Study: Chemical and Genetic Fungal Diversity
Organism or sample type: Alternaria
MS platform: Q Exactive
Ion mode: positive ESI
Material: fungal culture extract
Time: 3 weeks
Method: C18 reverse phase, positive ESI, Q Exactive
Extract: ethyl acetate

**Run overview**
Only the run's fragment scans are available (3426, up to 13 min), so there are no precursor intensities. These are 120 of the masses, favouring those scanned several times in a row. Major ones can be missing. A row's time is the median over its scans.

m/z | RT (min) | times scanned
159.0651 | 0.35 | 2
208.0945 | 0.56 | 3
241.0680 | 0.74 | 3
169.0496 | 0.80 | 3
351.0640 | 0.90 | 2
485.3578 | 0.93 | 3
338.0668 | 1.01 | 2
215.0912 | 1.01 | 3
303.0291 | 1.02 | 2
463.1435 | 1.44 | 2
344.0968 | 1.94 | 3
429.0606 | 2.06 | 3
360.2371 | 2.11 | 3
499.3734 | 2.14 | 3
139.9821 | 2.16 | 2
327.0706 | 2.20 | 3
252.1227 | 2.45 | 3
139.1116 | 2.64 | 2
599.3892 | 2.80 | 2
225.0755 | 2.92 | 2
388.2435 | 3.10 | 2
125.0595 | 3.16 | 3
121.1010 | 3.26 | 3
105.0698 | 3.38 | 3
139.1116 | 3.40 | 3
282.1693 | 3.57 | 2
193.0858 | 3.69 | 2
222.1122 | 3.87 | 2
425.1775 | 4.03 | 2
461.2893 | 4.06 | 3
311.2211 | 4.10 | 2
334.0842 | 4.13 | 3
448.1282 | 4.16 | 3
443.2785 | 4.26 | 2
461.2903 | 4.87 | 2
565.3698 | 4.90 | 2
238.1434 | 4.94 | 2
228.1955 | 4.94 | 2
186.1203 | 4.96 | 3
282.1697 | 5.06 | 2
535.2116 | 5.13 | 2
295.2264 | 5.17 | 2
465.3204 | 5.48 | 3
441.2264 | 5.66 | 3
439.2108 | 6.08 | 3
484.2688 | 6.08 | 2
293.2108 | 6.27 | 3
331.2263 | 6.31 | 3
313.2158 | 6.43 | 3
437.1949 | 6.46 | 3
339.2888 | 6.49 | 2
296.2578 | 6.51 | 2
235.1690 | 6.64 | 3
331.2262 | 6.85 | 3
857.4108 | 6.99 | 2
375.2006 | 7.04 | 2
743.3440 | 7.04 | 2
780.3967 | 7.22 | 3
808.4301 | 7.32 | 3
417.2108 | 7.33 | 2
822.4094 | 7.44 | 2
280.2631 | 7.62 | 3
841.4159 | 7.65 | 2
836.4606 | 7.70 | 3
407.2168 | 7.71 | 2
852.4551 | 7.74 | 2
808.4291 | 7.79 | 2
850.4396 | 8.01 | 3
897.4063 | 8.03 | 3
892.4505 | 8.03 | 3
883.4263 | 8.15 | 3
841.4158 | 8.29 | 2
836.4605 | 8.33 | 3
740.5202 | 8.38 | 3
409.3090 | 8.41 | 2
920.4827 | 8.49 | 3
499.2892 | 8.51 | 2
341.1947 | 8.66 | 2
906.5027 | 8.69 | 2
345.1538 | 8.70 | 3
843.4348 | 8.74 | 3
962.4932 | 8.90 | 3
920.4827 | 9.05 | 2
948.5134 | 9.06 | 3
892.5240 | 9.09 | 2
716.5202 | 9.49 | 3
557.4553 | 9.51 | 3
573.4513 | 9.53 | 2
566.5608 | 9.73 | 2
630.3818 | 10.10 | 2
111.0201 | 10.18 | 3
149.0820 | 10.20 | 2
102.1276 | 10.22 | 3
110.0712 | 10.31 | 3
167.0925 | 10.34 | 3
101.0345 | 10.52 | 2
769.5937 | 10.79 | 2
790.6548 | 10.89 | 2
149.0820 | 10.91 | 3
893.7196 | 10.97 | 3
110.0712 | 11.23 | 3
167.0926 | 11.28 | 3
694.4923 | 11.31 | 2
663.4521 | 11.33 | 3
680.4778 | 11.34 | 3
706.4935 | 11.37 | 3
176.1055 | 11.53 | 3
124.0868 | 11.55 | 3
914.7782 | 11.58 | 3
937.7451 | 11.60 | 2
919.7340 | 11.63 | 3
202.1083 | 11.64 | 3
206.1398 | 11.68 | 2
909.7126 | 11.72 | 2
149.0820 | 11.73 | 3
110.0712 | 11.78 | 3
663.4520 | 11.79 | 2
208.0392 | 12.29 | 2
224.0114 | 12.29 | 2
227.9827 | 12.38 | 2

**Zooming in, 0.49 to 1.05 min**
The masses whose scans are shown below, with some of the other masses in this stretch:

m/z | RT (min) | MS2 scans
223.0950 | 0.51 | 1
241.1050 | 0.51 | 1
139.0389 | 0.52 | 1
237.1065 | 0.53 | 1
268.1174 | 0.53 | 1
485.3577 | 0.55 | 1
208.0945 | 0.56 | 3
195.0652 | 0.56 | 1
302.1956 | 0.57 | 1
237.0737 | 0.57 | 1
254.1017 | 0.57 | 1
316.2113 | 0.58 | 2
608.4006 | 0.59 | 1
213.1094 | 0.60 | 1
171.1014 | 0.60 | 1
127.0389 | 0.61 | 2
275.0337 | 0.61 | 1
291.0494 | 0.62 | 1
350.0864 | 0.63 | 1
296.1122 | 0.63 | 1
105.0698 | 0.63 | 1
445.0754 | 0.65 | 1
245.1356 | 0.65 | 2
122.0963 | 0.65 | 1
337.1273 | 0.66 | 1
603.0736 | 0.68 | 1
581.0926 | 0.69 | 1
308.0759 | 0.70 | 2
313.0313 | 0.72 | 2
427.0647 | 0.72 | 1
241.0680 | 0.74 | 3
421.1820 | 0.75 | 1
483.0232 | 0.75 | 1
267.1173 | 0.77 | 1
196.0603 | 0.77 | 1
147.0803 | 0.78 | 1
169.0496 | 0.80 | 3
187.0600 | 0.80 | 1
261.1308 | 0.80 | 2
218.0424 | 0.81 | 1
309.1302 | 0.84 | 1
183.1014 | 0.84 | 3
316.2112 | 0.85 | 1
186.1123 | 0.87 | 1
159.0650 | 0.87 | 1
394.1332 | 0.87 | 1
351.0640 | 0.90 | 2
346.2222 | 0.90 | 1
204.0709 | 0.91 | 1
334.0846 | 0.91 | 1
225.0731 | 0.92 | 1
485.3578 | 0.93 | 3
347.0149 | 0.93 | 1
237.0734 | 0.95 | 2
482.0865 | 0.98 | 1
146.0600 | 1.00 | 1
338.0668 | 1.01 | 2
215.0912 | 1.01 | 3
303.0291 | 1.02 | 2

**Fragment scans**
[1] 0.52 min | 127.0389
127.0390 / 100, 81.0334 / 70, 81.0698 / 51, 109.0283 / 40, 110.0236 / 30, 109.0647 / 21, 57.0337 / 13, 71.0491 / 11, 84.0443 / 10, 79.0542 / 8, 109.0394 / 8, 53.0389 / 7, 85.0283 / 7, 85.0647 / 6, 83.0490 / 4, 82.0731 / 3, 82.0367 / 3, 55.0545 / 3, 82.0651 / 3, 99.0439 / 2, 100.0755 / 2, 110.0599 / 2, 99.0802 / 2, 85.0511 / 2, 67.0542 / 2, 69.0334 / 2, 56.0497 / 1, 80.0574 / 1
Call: Peaks explained: 109.0283 C6H5O2+, 81.0334 C5H5O+. The ion is C6H7O3+. (p = 1.00)

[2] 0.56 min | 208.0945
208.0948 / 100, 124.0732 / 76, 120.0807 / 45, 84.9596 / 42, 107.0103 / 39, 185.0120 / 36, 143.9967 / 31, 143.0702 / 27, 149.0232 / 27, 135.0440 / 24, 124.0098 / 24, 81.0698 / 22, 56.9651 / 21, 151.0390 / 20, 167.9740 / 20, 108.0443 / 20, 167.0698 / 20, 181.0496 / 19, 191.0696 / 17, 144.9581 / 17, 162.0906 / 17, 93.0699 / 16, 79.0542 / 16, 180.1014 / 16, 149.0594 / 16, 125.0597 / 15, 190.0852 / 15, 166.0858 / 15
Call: Ion C9H15NNaO3+, likely [M+Na]+ of C9H15NO3; structure open. Another ion of the same compound would help confirm this. (p = 0.71)

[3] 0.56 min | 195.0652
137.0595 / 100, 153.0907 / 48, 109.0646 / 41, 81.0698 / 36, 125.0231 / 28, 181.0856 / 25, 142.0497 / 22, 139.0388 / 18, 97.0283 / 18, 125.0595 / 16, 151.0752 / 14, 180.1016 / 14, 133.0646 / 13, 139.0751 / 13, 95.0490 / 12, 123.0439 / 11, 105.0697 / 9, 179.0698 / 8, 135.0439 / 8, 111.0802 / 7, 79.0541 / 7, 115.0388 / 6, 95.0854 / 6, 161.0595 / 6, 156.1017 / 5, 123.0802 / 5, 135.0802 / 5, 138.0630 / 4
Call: Precursor loses CO2 to 151.0752, C3H2O3 to 109.0646. Peaks explained: 137.0595 C8H9O2+, 125.0231 C6H5O3+, 109.0646 C7H9O+, 81.0698 C6H9+. Ion C10H11O4+, likely [M+H]+ of C10H10O4; structure open. (p = 0.78)

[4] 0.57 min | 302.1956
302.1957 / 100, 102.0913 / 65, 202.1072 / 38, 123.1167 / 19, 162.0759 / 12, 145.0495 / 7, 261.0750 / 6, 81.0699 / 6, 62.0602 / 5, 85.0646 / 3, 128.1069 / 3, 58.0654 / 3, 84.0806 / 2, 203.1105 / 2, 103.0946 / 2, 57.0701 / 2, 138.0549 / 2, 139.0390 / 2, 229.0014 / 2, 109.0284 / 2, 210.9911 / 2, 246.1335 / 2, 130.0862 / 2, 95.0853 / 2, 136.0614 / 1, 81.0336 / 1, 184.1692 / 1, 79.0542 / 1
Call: Fragments: 202.1072 C9H16NO4+, 102.0913 C5H12NO+. [M+H]+ of C15H27NO5; a weak lead is CC1(C)CC(OC(=O)CCC(=O)O)CC(C)(C)N1CCO or something close to it. (p = 0.50)

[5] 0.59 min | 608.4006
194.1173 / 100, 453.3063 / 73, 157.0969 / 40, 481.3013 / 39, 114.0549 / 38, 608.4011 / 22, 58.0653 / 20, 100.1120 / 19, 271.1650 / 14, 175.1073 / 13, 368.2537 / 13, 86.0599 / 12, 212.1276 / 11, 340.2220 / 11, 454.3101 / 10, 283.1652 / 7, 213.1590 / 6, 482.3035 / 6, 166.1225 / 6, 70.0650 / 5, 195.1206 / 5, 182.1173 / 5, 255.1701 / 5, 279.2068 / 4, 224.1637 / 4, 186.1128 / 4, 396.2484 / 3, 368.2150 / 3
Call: Fragment formulas: 453.3063 C23H41N4O5+, 194.1173 C11H16NO2+. Ion C31H54N5O7+, likely [M+H]+ of C31H53N5O7; structure open. (p = 1.00). Class: Peptidomimetics.
Possible structures for C31H53N5O7 [M+H]+ (probability): 7% CCC(C)C1NC(=O)C2CCCN2C(=O)C(C(C)CC)OC(=O)CCNC(=O)C(C)N(C)C(=O)C(C(C)CC)N(C)C1=O; 6% CCC(C)C1N=C(O)C2CCCN2C(=O)C(CC(C)C)OC(=O)CCN=C(O)C(C)N(C)C(=O)C(C(C)CC)N(C)C1=O; 87% something else

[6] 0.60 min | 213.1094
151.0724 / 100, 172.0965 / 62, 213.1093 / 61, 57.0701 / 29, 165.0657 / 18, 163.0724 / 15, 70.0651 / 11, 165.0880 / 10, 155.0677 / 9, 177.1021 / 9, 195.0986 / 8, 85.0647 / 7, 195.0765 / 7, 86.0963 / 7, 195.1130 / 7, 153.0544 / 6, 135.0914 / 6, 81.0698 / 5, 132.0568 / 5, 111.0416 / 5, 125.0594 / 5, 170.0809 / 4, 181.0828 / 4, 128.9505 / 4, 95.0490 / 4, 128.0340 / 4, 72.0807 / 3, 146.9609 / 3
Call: Fragments with one fitting formula: 172.0965 C8H14NO3+, 153.0544 C8H9O3+, 85.0647 C5H9O+, 70.0651 C4H8N+, 57.0701 C4H9+.

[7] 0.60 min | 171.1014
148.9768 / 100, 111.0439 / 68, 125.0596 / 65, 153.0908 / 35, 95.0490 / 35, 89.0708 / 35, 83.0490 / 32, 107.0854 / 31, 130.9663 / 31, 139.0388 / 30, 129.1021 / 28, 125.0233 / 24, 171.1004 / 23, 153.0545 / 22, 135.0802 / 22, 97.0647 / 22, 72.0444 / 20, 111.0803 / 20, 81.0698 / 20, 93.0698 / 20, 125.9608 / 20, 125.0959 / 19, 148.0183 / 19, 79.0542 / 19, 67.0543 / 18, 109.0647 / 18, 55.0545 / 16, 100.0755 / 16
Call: Precursor loses H2O to 153.0908, 2 H2O to 135.0802, C2H6O to 125.0596, CH2O2 + H2O to 107.0854. Fragments with one fitting formula: 153.0908 C9H13O2+, 125.0596 C7H9O2+, 111.0439 C6H7O2+, 95.0490 C6H7O+, 83.0490 C5H7O+.

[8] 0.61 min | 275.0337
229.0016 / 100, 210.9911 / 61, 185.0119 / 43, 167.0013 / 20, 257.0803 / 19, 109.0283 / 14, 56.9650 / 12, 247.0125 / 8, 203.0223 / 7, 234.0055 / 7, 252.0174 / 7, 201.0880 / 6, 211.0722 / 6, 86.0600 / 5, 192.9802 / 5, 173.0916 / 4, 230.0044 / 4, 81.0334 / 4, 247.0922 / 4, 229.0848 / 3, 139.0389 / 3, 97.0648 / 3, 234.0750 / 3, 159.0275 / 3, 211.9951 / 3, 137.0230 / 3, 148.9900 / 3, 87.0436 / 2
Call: Tentative composition C11H13Cl2N2O2+. A better scan would help confirm this. Some main peaks are unassigned, so the spectrum may be mixed.

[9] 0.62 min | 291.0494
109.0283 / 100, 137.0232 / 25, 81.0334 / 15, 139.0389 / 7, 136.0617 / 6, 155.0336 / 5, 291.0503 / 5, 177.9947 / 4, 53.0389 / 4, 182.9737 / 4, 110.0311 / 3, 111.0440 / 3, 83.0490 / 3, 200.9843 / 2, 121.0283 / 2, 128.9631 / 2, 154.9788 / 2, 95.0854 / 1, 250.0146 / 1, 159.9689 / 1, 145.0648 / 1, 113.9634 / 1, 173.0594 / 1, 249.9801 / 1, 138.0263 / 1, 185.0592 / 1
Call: Fragment formulas: 137.0232 C7H5O3+, 109.0283 C6H5O2+. Ion C14H11O7+, likely [M+H]+ of C14H10O7; structure open. (p = 0.72)

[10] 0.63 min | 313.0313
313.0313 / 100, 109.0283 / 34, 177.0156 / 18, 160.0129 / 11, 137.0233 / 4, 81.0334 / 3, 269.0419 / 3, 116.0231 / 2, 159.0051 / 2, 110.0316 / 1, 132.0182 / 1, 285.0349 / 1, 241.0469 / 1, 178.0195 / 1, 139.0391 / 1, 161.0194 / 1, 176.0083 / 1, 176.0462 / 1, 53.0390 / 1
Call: Fragments: 177.0156 C7H6NaO4+, 137.0233 C7H5O3+, 109.0283 C6H5O2+, 81.0334 C5H5O+. Ion C14H10NaO7+, likely [M+Na]+ of C14H10O7; structure open. (p = 0.72)

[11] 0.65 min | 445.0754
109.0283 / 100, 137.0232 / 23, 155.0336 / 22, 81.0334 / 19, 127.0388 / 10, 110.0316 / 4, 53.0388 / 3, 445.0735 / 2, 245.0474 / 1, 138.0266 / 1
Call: Fragments with one fitting formula: 155.0336 C7H7O4+, 127.0388 C6H7O3+, 109.0283 C6H5O2+, 81.0334 C5H5O+.

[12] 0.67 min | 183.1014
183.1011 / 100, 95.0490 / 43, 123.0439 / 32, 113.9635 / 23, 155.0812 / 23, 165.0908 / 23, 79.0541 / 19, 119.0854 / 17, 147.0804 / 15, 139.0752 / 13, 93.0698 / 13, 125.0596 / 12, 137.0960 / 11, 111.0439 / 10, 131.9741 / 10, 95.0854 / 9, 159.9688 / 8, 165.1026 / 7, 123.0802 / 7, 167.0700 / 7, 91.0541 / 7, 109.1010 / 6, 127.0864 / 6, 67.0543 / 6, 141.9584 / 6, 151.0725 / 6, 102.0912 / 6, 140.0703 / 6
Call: Precursor loses H2O to 165.0908, 2 H2O to 147.0804, CH2O2 to 137.0960, CH2O2 + H2O to 119.0854. Fragments: 165.0908 C10H13O2+, 123.0439 C7H7O2+, 95.0490 C6H7O+. Ion C10H15O3+, likely [M+H]+ of C10H14O3; structure open. (p = 0.84)

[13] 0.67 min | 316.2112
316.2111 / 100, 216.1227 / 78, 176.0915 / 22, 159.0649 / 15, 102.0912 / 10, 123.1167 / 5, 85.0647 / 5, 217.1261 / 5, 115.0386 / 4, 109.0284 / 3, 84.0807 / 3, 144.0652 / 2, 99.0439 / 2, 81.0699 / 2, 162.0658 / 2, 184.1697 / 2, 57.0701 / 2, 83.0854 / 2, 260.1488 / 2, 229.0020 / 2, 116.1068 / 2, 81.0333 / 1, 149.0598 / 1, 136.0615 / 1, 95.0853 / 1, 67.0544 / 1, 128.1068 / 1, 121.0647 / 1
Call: Fragments: 216.1227 C10H18NO4+, 176.0915 C7H14NO4+, 159.0649 C7H11O4+. Tentatively COC(=O)CCC(=O)OCCN1C(C)(C)CC(O)CC1(C)C (C16H29NO5, [M+H]+). (p = 0.65).
Possible structures for C16H29NO5 [M+H]+ (probability): 65% COC(=O)CCC(=O)OCCN1C(C)(C)CC(O)CC1(C)C; 6% C=C(CC(=O)OC)OOCCN1C(C)(C)CC(O)CC1(C)C; 3% COC(=O)CCC(=O)OCCN1C(C)(C)CCC(O)C1(C)C; 26% something else

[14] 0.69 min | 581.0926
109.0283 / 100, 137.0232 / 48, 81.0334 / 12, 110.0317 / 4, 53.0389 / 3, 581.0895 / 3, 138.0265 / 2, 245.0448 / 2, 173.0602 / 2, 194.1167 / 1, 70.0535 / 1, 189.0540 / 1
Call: Comes out with scan 9, and the two masses fit one molecule, C14H10O7, as [M+H]+ there and [2M+H]+ here. Going by this scan only: Fragments with one fitting formula: 109.0283 C6H5O2+, 81.0334 C5H5O+. Formula candidates: C22H27Cl2N2O12+ 0.22.

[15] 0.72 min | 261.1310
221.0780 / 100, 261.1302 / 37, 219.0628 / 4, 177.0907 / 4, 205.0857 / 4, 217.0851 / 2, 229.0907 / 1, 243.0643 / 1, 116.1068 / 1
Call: Tentative composition C10H22NaO6+. Another ion of the same compound would help confirm this. Some main peaks are unassigned, so the spectrum may be mixed.

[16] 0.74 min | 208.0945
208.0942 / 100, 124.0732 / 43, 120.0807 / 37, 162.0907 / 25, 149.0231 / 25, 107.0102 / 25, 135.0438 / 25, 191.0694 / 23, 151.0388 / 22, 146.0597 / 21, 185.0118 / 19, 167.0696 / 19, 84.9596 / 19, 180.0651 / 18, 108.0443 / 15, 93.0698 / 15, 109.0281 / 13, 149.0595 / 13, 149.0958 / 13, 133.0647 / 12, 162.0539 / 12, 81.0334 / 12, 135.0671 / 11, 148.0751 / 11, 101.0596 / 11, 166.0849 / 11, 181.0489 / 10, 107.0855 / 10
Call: Precursor loses C2H2O to 166.0849. Tentative composition C9H15NNaO3+. Another ion of the same compound would help confirm this. (p = 0.71)

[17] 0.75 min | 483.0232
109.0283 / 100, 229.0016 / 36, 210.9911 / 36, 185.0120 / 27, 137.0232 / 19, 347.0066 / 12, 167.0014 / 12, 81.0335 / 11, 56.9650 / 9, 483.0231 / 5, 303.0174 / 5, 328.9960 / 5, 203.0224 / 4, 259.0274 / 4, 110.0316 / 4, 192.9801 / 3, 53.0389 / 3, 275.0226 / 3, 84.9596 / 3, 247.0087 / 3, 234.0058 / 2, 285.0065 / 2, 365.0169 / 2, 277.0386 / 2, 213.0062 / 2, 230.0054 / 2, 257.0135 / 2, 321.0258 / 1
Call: Fragments with one fitting formula: 109.0283 C6H5O2+, 81.0335 C5H5O+.

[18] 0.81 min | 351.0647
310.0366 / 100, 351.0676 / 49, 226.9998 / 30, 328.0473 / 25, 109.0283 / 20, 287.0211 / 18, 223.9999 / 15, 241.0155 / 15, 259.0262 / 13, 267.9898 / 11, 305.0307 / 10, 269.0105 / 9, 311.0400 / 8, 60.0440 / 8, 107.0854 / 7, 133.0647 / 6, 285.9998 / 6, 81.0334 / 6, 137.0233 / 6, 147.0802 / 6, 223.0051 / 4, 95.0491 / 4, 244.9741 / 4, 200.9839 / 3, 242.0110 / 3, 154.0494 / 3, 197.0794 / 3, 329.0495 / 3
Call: Probably not a sample metabolite as such: iron adduct ion, FeC14H19N2O5+. (p = 0.74)

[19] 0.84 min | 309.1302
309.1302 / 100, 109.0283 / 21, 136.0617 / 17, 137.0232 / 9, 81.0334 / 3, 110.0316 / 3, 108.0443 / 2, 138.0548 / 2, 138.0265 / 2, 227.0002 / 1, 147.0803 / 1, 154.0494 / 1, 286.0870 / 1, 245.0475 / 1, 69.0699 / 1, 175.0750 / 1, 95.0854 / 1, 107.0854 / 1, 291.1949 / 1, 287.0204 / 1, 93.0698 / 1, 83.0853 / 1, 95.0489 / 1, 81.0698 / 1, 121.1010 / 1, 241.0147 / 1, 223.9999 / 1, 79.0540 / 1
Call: Tentatively C=C(C)C(=O)OCCOCCOCCOC(=O)C(=C)C (C14H22O6, [M+Na]+). Another ion of the same compound would help confirm this. (p = 0.70)

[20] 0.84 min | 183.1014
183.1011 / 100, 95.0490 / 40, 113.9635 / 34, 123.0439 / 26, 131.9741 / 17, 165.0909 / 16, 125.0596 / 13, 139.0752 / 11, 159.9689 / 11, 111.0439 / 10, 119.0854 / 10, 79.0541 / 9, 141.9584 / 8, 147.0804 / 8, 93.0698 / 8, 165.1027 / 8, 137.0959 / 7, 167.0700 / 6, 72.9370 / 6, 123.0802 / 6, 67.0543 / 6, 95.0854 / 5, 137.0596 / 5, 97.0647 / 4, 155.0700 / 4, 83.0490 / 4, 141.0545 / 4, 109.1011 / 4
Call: Precursor loses H2O to 165.0909, 2 H2O to 147.0804, CH2O2 to 137.0959, CH2O2 + H2O to 119.0854. Assigned ions: 165.0909 C10H13O2+, 139.0752 C8H11O2+, 125.0596 C7H9O2+, 123.0439 C7H7O2+, 111.0439 C6H7O2+, 95.0490 C6H7O+. Ion C10H15O3+, likely [M+H]+ of C10H14O3; structure open. (p = 0.77)

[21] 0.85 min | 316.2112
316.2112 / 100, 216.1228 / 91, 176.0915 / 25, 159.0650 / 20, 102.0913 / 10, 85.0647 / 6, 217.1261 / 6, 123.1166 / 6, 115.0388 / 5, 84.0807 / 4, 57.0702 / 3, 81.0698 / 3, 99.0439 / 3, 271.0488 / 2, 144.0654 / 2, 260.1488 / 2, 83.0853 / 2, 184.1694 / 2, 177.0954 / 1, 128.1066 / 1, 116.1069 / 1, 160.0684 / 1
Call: Fragments: 216.1228 C10H18NO4+, 176.0915 C7H14NO4+, 159.0650 C7H11O4+, 123.1166 C9H15+, 102.0913 C5H12NO+, 85.0647 C5H9O+. Tentatively COC(=O)CCC(=O)OCCN1C(C)(C)CC(O)CC1(C)C (C16H29NO5, [M+H]+). (p = 0.66).
Possible structures for C16H29NO5 [M+H]+ (probability): 66% COC(=O)CCC(=O)OCCN1C(C)(C)CC(O)CC1(C)C; 6% C=C(CC(=O)OC)OOCCN1C(C)(C)CC(O)CC1(C)C; 3% COC(=O)CCC(=O)OCCN1C(C)(C)CCC(O)C1(C)C; 25% something else

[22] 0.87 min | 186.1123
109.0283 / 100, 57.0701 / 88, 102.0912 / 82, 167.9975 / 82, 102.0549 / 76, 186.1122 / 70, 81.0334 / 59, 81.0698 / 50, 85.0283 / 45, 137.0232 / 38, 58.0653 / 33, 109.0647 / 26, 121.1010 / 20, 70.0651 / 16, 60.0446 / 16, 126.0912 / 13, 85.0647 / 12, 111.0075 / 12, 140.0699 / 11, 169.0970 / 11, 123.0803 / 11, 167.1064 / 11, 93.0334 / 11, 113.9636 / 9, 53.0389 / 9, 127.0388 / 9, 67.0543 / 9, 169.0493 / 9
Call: Precursor loses C2H6O to 140.0699, C2H4O2 to 126.0912, C5H7NO3 to 57.0701. Fragments: 109.0283 C6H5O2+, 102.0912 C5H12NO+, 102.0549 C4H8NO2+, 81.0698 C6H9+, 81.0334 C5H5O+, 57.0701 C4H9+. Ion C9H16NO3+, likely [M+H]+ of C9H15NO3; structure open. (p = 0.77)

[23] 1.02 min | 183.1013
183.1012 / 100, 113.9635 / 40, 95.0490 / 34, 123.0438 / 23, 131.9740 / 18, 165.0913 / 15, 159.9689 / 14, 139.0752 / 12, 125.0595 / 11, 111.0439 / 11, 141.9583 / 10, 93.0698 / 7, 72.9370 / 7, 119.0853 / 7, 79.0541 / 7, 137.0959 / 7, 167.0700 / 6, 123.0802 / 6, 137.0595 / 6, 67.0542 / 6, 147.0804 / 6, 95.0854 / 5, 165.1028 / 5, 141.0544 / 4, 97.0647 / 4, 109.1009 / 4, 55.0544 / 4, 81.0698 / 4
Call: Precursor loses H2O to 165.0913, CH2O2 to 137.0959, C2H4O2 to 123.0802, CH2O2 + H2O to 119.0853. Assigned ions: 123.0438 C7H7O2+, 95.0490 C6H7O+. Ion C10H15O3+, likely [M+H]+ of C10H14O3; structure open. (p = 0.77)

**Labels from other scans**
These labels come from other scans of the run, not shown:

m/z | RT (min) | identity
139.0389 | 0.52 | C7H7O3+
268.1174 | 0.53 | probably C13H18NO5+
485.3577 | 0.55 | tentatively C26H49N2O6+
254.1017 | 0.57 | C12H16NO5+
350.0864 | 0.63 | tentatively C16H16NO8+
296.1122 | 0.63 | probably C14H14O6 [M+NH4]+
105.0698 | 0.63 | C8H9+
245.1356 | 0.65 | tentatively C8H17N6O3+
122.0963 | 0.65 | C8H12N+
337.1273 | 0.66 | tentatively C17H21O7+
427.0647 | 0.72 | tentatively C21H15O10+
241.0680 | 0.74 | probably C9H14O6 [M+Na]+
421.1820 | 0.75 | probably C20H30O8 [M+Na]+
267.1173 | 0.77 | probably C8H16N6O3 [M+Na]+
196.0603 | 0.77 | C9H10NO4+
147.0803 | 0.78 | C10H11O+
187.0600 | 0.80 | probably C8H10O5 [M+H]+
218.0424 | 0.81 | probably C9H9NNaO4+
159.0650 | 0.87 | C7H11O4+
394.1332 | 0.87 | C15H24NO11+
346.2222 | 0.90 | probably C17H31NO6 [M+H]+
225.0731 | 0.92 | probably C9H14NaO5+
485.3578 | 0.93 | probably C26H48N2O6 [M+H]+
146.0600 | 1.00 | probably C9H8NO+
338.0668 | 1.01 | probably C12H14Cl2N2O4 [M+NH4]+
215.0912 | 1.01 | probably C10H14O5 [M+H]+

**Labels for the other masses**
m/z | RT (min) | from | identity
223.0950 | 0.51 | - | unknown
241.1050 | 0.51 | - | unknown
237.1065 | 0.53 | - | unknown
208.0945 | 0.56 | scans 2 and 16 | probably C9H15NO3 [M+Na]+
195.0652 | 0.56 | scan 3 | probably C10H10O4 [M+H]+
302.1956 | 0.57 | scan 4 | tentatively CC1(C)CC(OC(=O)CCC(=O)O)CC(C)(C)N1CCO or an isomer, C15H27NO5 [M+H]+, usually a lab contaminant
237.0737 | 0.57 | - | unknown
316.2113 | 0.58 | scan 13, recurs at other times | tentatively COC(=O)CCC(=O)OCCN1C(C)(C)CC(O)CC1(C)C, C16H29NO5 [M+H]+, usually a lab contaminant (perhaps background, or a peak's tail)
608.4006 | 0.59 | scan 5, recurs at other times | probably C31H53N5O7 [M+H]+ (perhaps background, or a peak's tail)
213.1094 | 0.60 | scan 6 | unknown
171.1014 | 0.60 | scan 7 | unknown
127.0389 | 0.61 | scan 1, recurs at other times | C6H7O3+ (perhaps background, or a peak's tail)
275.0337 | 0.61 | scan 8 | tentatively C11H13Cl2N2O2+ (the spectrum may be mixed)
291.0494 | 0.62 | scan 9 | probably C14H10O7 [M+H]+
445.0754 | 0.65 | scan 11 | unknown
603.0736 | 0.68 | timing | probably [2M+Na]+ of the molecule that gives 291.0494 (C14H10O7)
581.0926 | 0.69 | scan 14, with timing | probably [2M+H]+ of the molecule that gives 291.0494 (C14H10O7)
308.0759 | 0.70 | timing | probably [M+NH4]+ of the molecule that gives 313.0313 (C14H10O7)
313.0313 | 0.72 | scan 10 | probably C14H10O7 [M+Na]+
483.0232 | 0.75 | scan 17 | unknown
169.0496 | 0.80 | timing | probably [M+H-H2O]+ of the molecule that gives 187.0600 (C8H10O5)
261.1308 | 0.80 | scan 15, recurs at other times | tentatively C10H22NaO6+ (the spectrum may be mixed) (perhaps background, or a peak's tail)
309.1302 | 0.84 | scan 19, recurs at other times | tentatively C=C(C)C(=O)OCCOCCOCCOC(=O)C(=C)C, C14H22O6 [M+Na]+, usually a lab contaminant (perhaps background, or a peak's tail)
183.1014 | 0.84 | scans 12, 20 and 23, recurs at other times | probably C10H14O3 [M+H]+ (perhaps background, or a peak's tail)
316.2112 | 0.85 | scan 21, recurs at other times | tentatively COC(=O)CCC(=O)OCCN1C(C)(C)CC(O)CC1(C)C, C16H29NO5 [M+H]+, usually a lab contaminant (perhaps background, or a peak's tail)
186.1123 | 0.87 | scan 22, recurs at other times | probably C9H15NO3 [M+H]+ (perhaps background, or a peak's tail)
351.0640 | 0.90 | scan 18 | probably an iron adduct ion
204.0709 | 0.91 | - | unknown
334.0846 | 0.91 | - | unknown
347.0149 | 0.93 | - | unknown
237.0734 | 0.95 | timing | probably [M+Na]+ of the molecule that gives 215.0912 (C10H14O5)
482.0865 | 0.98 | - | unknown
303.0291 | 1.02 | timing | probably [M+H-H2O]+ of the molecule that gives 338.0668 (C12H14Cl2N2O4)

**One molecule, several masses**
- At 0.62 min, 3 masses probably come from one molecule, C14H10O7: 291.0494 [M+H]+, 581.0926 [2M+H]+ and 603.0736 [2M+Na]+.
- At 0.72 min, 2 masses probably come from one molecule, C14H10O7: 313.0313 [M+Na]+ and 308.0759 [M+NH4]+.
- At 0.80 min, 2 masses probably come from one molecule, C8H10O5: 187.0600 [M+H]+ and 169.0496 [M+H-H2O]+.
- At 1.01 min, 2 masses probably come from one molecule, C12H14Cl2N2O4: 338.0668 [M+NH4]+ and 303.0291 [M+H-H2O]+.
- At 1.01 min, 2 masses probably come from one molecule, C10H14O5: 215.0912 [M+H]+ and 237.0734 [M+Na]+.